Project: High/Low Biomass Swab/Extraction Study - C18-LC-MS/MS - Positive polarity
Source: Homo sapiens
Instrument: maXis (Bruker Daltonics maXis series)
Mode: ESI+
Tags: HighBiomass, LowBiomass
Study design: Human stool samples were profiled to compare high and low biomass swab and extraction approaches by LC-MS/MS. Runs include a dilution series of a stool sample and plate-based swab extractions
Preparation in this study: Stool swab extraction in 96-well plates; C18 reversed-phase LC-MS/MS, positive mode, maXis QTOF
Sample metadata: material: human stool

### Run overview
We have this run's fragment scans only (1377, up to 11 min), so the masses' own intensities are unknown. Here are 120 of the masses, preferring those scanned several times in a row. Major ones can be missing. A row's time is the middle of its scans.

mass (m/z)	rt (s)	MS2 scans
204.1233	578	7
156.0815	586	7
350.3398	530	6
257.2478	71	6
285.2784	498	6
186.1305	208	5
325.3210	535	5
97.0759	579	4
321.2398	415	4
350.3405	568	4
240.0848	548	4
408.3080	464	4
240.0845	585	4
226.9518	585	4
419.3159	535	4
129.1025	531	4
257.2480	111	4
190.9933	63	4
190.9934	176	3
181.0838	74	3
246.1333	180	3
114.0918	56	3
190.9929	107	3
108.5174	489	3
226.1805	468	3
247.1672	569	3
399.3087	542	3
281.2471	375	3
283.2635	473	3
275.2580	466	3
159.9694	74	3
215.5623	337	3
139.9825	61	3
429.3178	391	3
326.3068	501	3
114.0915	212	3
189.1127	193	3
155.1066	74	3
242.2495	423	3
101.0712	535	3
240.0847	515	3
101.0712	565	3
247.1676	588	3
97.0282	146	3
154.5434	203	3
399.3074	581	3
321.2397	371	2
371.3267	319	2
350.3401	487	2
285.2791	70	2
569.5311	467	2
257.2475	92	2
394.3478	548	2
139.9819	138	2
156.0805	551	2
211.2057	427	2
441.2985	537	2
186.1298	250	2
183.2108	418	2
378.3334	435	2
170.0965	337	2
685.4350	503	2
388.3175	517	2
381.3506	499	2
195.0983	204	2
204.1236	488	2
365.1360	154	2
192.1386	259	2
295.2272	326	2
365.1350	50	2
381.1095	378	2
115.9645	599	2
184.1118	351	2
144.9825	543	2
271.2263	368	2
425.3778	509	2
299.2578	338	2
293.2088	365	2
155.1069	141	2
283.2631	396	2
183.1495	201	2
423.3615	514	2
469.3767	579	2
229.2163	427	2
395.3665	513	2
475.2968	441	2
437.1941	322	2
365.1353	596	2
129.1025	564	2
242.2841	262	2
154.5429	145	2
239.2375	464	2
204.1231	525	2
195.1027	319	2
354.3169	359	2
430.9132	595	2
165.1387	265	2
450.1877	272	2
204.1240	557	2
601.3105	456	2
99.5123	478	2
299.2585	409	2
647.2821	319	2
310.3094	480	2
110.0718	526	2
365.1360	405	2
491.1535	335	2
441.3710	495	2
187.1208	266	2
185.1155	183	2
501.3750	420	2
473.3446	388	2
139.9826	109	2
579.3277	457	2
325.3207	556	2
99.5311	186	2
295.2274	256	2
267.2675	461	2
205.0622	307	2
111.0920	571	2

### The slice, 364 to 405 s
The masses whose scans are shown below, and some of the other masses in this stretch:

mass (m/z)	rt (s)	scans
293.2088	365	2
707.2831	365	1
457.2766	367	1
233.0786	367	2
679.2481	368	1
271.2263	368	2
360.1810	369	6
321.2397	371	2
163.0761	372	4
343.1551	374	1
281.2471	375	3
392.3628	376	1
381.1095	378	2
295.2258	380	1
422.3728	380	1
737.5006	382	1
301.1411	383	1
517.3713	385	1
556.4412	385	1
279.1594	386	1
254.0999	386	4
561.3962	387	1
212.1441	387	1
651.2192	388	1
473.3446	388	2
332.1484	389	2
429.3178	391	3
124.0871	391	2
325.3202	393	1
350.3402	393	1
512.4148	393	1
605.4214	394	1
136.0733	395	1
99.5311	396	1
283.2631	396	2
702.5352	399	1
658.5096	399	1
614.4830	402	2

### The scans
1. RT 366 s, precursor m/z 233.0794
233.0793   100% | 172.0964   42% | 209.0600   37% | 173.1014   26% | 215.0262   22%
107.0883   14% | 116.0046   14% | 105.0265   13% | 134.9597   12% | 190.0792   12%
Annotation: Tentative composition C11H14NaO4+. This ion alone may not settle the call. Some main peaks are unassigned, so the spectrum may be mixed.

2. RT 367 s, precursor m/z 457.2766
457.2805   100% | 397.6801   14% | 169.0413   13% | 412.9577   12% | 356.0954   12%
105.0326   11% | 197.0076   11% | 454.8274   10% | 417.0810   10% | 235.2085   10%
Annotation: Tentative composition C22H42NaO8+. This ion alone may not settle the call.

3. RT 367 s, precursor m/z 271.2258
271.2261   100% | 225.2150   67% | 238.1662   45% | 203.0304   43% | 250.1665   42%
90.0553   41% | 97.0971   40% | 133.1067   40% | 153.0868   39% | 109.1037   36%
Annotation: Tentative composition C16H31O3+. This scan alone may not settle the call. Some main peaks are unassigned, so the spectrum may be mixed.

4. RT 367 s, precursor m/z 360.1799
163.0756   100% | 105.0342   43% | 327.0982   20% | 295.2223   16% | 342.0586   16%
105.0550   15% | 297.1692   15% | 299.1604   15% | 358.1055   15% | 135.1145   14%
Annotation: Tentative composition C20H26NO5+. This scan alone may not settle the call. Some main peaks are unassigned, so the spectrum may be mixed.

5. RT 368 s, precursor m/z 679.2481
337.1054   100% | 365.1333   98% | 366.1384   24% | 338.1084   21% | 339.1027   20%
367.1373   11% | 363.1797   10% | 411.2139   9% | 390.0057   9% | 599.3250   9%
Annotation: Tentative composition C35H35N8O5S+.
Chance of each structure for C35H34N8O5S [M+H]+:
[C-]#[N+]C(=Cc1cc2c(s1)-c1ccc(N(C)CCOC(=O)NCc3ccc(COc4nc(N)nc5nc[nH]c45)cc3)cc1C2(C)C)C(=O)OC 29%
COC(=O)C(C#N)=Cc1cc2c(s1)-c1ccc(N(C)CCOC(=O)NCc3ccc(COc4nc(N)nc5nc[nH]c45)cc3)cc1C2(C)C 8%
other 63%

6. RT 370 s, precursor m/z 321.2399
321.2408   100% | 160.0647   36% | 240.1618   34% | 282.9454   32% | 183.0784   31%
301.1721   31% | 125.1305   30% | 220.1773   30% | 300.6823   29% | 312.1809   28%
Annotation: Tentative composition C18H34NaO3+. This ion alone may not settle the call. Some main peaks are unassigned, so the spectrum may be mixed.

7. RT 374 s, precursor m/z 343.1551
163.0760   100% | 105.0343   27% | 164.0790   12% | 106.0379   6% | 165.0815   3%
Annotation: [M+H]+ of C20H22O5; a weak lead is Di(propylene glycol) dibenzoate, CC(COCC(C)OC(=O)c1ccccc1)OC(=O)c1ccccc1 or something close to it. This scan alone may not settle the call.
Chance of each structure for C20H22O5 [M+H]+:
Di(propylene glycol) dibenzoate, CC(COCC(C)OC(=O)c1ccccc1)OC(=O)c1ccccc1 31%
2-(2-benzoyloxypropoxy)propyl benzoate, CC(COC(=O)c1ccccc1)OCC(C)OC(=O)c1ccccc1 4%
3-(3-benzoyloxypropoxy)propyl benzoate, O=C(OCCCOCCCOC(=O)c1ccccc1)c1ccccc1 4%
other 61%
Peak formulas, by exact mass:
163.0760 = C10H11O2+
105.0343 = C7H5O+

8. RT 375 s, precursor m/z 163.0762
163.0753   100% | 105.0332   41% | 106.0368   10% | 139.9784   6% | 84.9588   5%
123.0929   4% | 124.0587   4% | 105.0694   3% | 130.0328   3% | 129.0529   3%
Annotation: The ion is C10H11O2+. This scan alone may not settle the call.
Chance of each structure for C10H10O2 [M+H]+:
Allyl benzoate, C=CCOC(=O)c1ccccc1 26%
Benzoylacetone, CC(=O)CC(=O)c1ccccc1 16%
cyclopropyl benzoate, O=C(OC1CC1)c1ccccc1 5%
2-(oxiran-2-yl)-1-phenylethanone, O=C(CC1CO1)c1ccccc1 3%
other 50%
Peak formulas, by exact mass:
163.0753 = C10H11O2+ (precursor)
105.0694 = C8H9+ loss of C2H2O2
105.0332 = C7H5O+ loss of C3H6O

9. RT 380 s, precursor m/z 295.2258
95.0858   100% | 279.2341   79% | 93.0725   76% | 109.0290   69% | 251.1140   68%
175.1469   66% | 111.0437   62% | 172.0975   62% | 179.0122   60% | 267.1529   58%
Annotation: Tentative composition C18H31O3+. Some main peaks are unassigned, so the spectrum may be mixed.

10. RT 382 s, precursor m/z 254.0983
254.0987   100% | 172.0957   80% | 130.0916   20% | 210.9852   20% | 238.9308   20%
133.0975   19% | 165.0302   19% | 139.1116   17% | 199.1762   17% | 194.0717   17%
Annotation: Tentative composition C10H17NNaO5+. This scan alone may not settle the call.

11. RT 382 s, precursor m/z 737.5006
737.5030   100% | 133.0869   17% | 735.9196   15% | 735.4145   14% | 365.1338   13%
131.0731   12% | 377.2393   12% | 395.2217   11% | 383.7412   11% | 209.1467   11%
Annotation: Tentative composition C36H74NaO13+. This ion alone may not settle the call.

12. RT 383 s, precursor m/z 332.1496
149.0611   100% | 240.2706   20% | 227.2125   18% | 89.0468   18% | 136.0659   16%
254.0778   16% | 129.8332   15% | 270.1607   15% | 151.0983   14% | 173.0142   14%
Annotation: Tentative composition C18H22NO5+. This scan alone may not settle the call.

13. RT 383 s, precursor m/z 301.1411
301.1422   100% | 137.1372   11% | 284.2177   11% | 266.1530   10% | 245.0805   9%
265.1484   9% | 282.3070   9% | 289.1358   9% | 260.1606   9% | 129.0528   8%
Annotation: The ion is C16H22NaO4+. This ion alone may not settle the call.

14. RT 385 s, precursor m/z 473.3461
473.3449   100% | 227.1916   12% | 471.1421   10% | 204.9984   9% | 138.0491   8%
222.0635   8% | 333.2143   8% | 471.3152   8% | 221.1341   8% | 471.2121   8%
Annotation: The ion is C24H50NaO7+. This ion alone may not settle the call.

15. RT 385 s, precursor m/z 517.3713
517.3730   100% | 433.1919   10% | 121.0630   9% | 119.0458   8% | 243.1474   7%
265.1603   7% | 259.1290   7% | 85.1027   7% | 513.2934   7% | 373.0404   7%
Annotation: Tentative composition C26H54NaO8+. This ion alone may not settle the call.

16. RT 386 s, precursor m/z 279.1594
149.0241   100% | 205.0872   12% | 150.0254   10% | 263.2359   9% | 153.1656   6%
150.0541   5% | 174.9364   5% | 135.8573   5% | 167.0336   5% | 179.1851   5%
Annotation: [M+H]+ of C16H22O4; a weak lead is Dibutyl phthalate, CCCCOC(=O)c1ccccc1C(=O)OCCCC or something close to it. Class: Benzene and substituted derivatives.
Chance of each structure for C16H22O4 [M+H]+:
Dibutyl phthalate, CCCCOC(=O)c1ccccc1C(=O)OCCCC 11%
Diisobutyl phthalate, CC(C)COC(=O)c1ccccc1C(=O)OCC(C)C 6%
other 83%
Peak formulas, by exact mass:
205.0872 = C12H13O3+ loss of C4H10O
167.0336 = C8H7O4+
149.0241 = C8H5O3+

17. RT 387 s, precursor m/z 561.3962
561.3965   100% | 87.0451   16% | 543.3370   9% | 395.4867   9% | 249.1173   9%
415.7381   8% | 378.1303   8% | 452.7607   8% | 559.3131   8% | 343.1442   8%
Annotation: Tentative composition C28H58NaO9+. This ion alone may not settle the call.

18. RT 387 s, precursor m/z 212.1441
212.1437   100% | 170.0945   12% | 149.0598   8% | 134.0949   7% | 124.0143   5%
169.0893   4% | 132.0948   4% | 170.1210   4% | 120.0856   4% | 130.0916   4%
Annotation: Tentative composition C15H18N+.

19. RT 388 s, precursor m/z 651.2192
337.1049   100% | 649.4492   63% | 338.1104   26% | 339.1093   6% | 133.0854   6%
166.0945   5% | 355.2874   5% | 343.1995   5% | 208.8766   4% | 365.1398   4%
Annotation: Tentative composition C36H36NaO10+.

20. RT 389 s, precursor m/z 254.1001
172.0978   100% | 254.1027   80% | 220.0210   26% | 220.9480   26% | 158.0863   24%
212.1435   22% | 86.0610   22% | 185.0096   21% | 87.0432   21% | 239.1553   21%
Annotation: Tentative composition C10H17NNaO5+. This scan alone may not settle the call.

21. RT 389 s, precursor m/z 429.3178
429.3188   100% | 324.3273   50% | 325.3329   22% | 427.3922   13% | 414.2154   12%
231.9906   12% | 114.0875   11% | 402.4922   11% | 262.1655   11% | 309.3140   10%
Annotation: Tentative composition C22H46NaO6+. This ion alone may not settle the call.

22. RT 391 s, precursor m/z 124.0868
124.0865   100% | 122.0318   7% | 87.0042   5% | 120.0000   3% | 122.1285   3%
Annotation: Tentative composition C6H10N3+. This scan alone may not settle the call.

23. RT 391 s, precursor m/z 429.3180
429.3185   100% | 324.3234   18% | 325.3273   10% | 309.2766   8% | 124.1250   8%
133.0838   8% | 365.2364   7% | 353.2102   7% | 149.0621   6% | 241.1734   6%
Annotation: The ion is C22H46NaO6+. This ion alone may not settle the call.

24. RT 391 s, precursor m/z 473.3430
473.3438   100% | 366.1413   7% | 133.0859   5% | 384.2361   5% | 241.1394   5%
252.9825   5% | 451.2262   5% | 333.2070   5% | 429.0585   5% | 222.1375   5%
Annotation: Tentative composition C24H50NaO7+. This ion alone may not settle the call.

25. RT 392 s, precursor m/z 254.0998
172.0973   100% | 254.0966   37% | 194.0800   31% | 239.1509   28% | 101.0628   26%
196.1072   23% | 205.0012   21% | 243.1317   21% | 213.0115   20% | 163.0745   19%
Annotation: Tentative composition C10H17NNaO5+. This scan alone may not settle the call. Some main peaks are unassigned, so the spectrum may be mixed.

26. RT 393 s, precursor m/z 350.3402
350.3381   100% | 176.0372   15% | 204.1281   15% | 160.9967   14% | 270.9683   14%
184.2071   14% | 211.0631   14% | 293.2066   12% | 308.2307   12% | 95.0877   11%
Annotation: No formula scored well. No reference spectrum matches.

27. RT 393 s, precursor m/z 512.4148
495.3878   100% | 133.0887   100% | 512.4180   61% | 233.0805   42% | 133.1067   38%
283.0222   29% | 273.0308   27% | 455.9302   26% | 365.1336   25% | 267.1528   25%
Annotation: The ion is C26H58NO8+. This scan alone may not settle the call. Some main peaks are unassigned, so the spectrum may be mixed.

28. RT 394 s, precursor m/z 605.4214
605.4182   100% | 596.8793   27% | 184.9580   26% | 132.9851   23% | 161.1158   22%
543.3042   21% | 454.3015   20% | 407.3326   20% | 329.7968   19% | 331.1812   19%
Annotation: Tentative composition C30H62NaO10+. This ion alone may not settle the call.

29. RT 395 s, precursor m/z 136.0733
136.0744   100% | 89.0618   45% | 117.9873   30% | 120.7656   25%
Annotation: Tentative composition C6H11NNaO+. This scan alone may not settle the call. Some main peaks are unassigned, so the spectrum may be mixed.

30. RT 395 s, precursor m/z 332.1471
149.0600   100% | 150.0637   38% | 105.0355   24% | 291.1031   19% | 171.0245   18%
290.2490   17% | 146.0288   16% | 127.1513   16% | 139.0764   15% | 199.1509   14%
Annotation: Tentative composition C18H22NO5+. This scan alone may not settle the call. Some main peaks are unassigned, so the spectrum may be mixed.

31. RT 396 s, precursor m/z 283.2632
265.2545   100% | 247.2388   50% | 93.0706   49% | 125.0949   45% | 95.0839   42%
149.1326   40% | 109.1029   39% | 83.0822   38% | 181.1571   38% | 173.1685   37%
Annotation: The ion is C18H35O2+. Some main peaks are unassigned, so the spectrum may be mixed.

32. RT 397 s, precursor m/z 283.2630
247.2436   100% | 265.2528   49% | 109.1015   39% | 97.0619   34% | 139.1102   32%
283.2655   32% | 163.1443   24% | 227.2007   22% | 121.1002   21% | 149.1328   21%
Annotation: The ion is C18H35O2+.

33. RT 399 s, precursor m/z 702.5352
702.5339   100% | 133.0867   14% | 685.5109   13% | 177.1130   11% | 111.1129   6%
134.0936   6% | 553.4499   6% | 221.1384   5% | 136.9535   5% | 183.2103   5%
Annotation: Tentative composition C35H76NO12+. This scan alone may not settle the call.

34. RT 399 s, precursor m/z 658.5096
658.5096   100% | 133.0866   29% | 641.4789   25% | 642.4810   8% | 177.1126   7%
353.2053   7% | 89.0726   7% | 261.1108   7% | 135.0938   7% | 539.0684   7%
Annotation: Tentative composition C33H72NO11+.

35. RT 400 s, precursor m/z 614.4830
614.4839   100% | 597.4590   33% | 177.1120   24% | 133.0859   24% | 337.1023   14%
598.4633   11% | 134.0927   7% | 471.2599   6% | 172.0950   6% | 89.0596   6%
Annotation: Tentative composition C31H68NO10+.

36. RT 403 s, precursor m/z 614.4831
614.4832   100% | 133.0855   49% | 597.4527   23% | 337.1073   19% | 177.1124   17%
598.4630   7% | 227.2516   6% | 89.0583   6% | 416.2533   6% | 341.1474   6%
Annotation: Tentative composition C31H68NO10+.
Chance of each structure for C31H64O10 [M+NH4]+:
CCCCCCCCCCCCCOCCOCCOCCOCCOCCOCCOCCOCCOCCO 20%
CC(C)CCCCCCCCCCOCCOCCOCCOCCOCCOCCOCCOCCOCCO 4%
other 76%
Peak formulas, by exact mass:
614.4832 = C31H68NO10+ (precursor)
597.4527 = C31H65O10+ loss of NH3
416.2533 = C17H38NO10+
177.1124 = C8H17O4+
133.0855 = C6H13O3+
89.0583 = C4H9O2+

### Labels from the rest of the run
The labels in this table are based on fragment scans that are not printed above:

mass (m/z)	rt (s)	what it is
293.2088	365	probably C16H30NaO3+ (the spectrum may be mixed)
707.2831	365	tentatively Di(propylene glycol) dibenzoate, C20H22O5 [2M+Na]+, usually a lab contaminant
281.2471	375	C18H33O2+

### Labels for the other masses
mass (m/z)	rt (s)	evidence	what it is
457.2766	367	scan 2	tentatively C22H42NaO8+
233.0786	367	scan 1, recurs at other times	tentatively C11H14NaO4+ (the spectrum may be mixed) (perhaps background, or a peak's tail)
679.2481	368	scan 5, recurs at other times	tentatively C35H35N8O5S+ (perhaps background, or a peak's tail)
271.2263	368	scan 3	tentatively C16H31O3+ (the spectrum may be mixed)
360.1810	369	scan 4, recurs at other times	tentatively C20H26NO5+ (the spectrum may be mixed) (perhaps background, or a peak's tail)
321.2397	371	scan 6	tentatively C18H34NaO3+ (the spectrum may be mixed)
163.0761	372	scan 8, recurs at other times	probably C10H11O2+ (perhaps background, or a peak's tail)
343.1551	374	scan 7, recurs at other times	tentatively Di(propylene glycol) dibenzoate or an isomer, C20H22O5 [M+H]+, usually a lab contaminant (perhaps background, or a peak's tail)
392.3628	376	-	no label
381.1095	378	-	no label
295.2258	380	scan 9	tentatively C18H31O3+ (the spectrum may be mixed)
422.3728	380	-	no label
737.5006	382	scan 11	tentatively C36H74NaO13+
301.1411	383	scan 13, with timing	probably [M+Na]+ of the molecule that gives 279.1594 (tentatively Dibutyl phthalate or an isomer), usually a lab contaminant
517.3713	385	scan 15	tentatively C26H54NaO8+, in a PEG-type series, so probably a contaminant
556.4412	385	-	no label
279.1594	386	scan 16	tentatively Dibutyl phthalate or an isomer, C16H22O4 [M+H]+, usually a lab contaminant
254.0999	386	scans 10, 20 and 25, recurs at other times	tentatively C10H17NNaO5+ (perhaps background, or a peak's tail)
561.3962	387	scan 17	tentatively C28H58NaO9+, in a PEG-type series, so probably a contaminant
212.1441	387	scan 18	tentatively C15H18N+
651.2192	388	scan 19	tentatively C36H36NaO10+
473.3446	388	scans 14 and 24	probably C24H50NaO7+, in a PEG-type series, so probably a contaminant
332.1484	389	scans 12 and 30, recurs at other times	tentatively C18H22NO5+ (perhaps background, or a peak's tail)
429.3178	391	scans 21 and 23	tentatively C22H46NaO6+, in a PEG-type series, so probably a contaminant
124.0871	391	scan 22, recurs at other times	tentatively C6H10N3+ (perhaps background, or a peak's tail)
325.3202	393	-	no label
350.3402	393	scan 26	no label
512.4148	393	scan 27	probably C26H58NO8+ (the spectrum may be mixed)
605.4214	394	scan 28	tentatively C30H62NaO10+, in a PEG-type series, so probably a contaminant
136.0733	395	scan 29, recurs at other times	tentatively C6H11NNaO+ (the spectrum may be mixed) (perhaps background, or a peak's tail)
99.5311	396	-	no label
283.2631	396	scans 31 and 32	probably C18H35O2+ (the spectrum may be mixed)
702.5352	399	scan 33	tentatively C35H76NO12+
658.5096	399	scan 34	tentatively C33H72NO11+
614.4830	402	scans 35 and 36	tentatively C31H68NO10+

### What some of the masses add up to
- At 386 s, 2 masses probably come from one molecule, tentatively Dibutyl phthalate or an isomer (C16H22O4), usually a lab contaminant: 279.1594 [M+H]+ and 301.1411 [M+Na]+.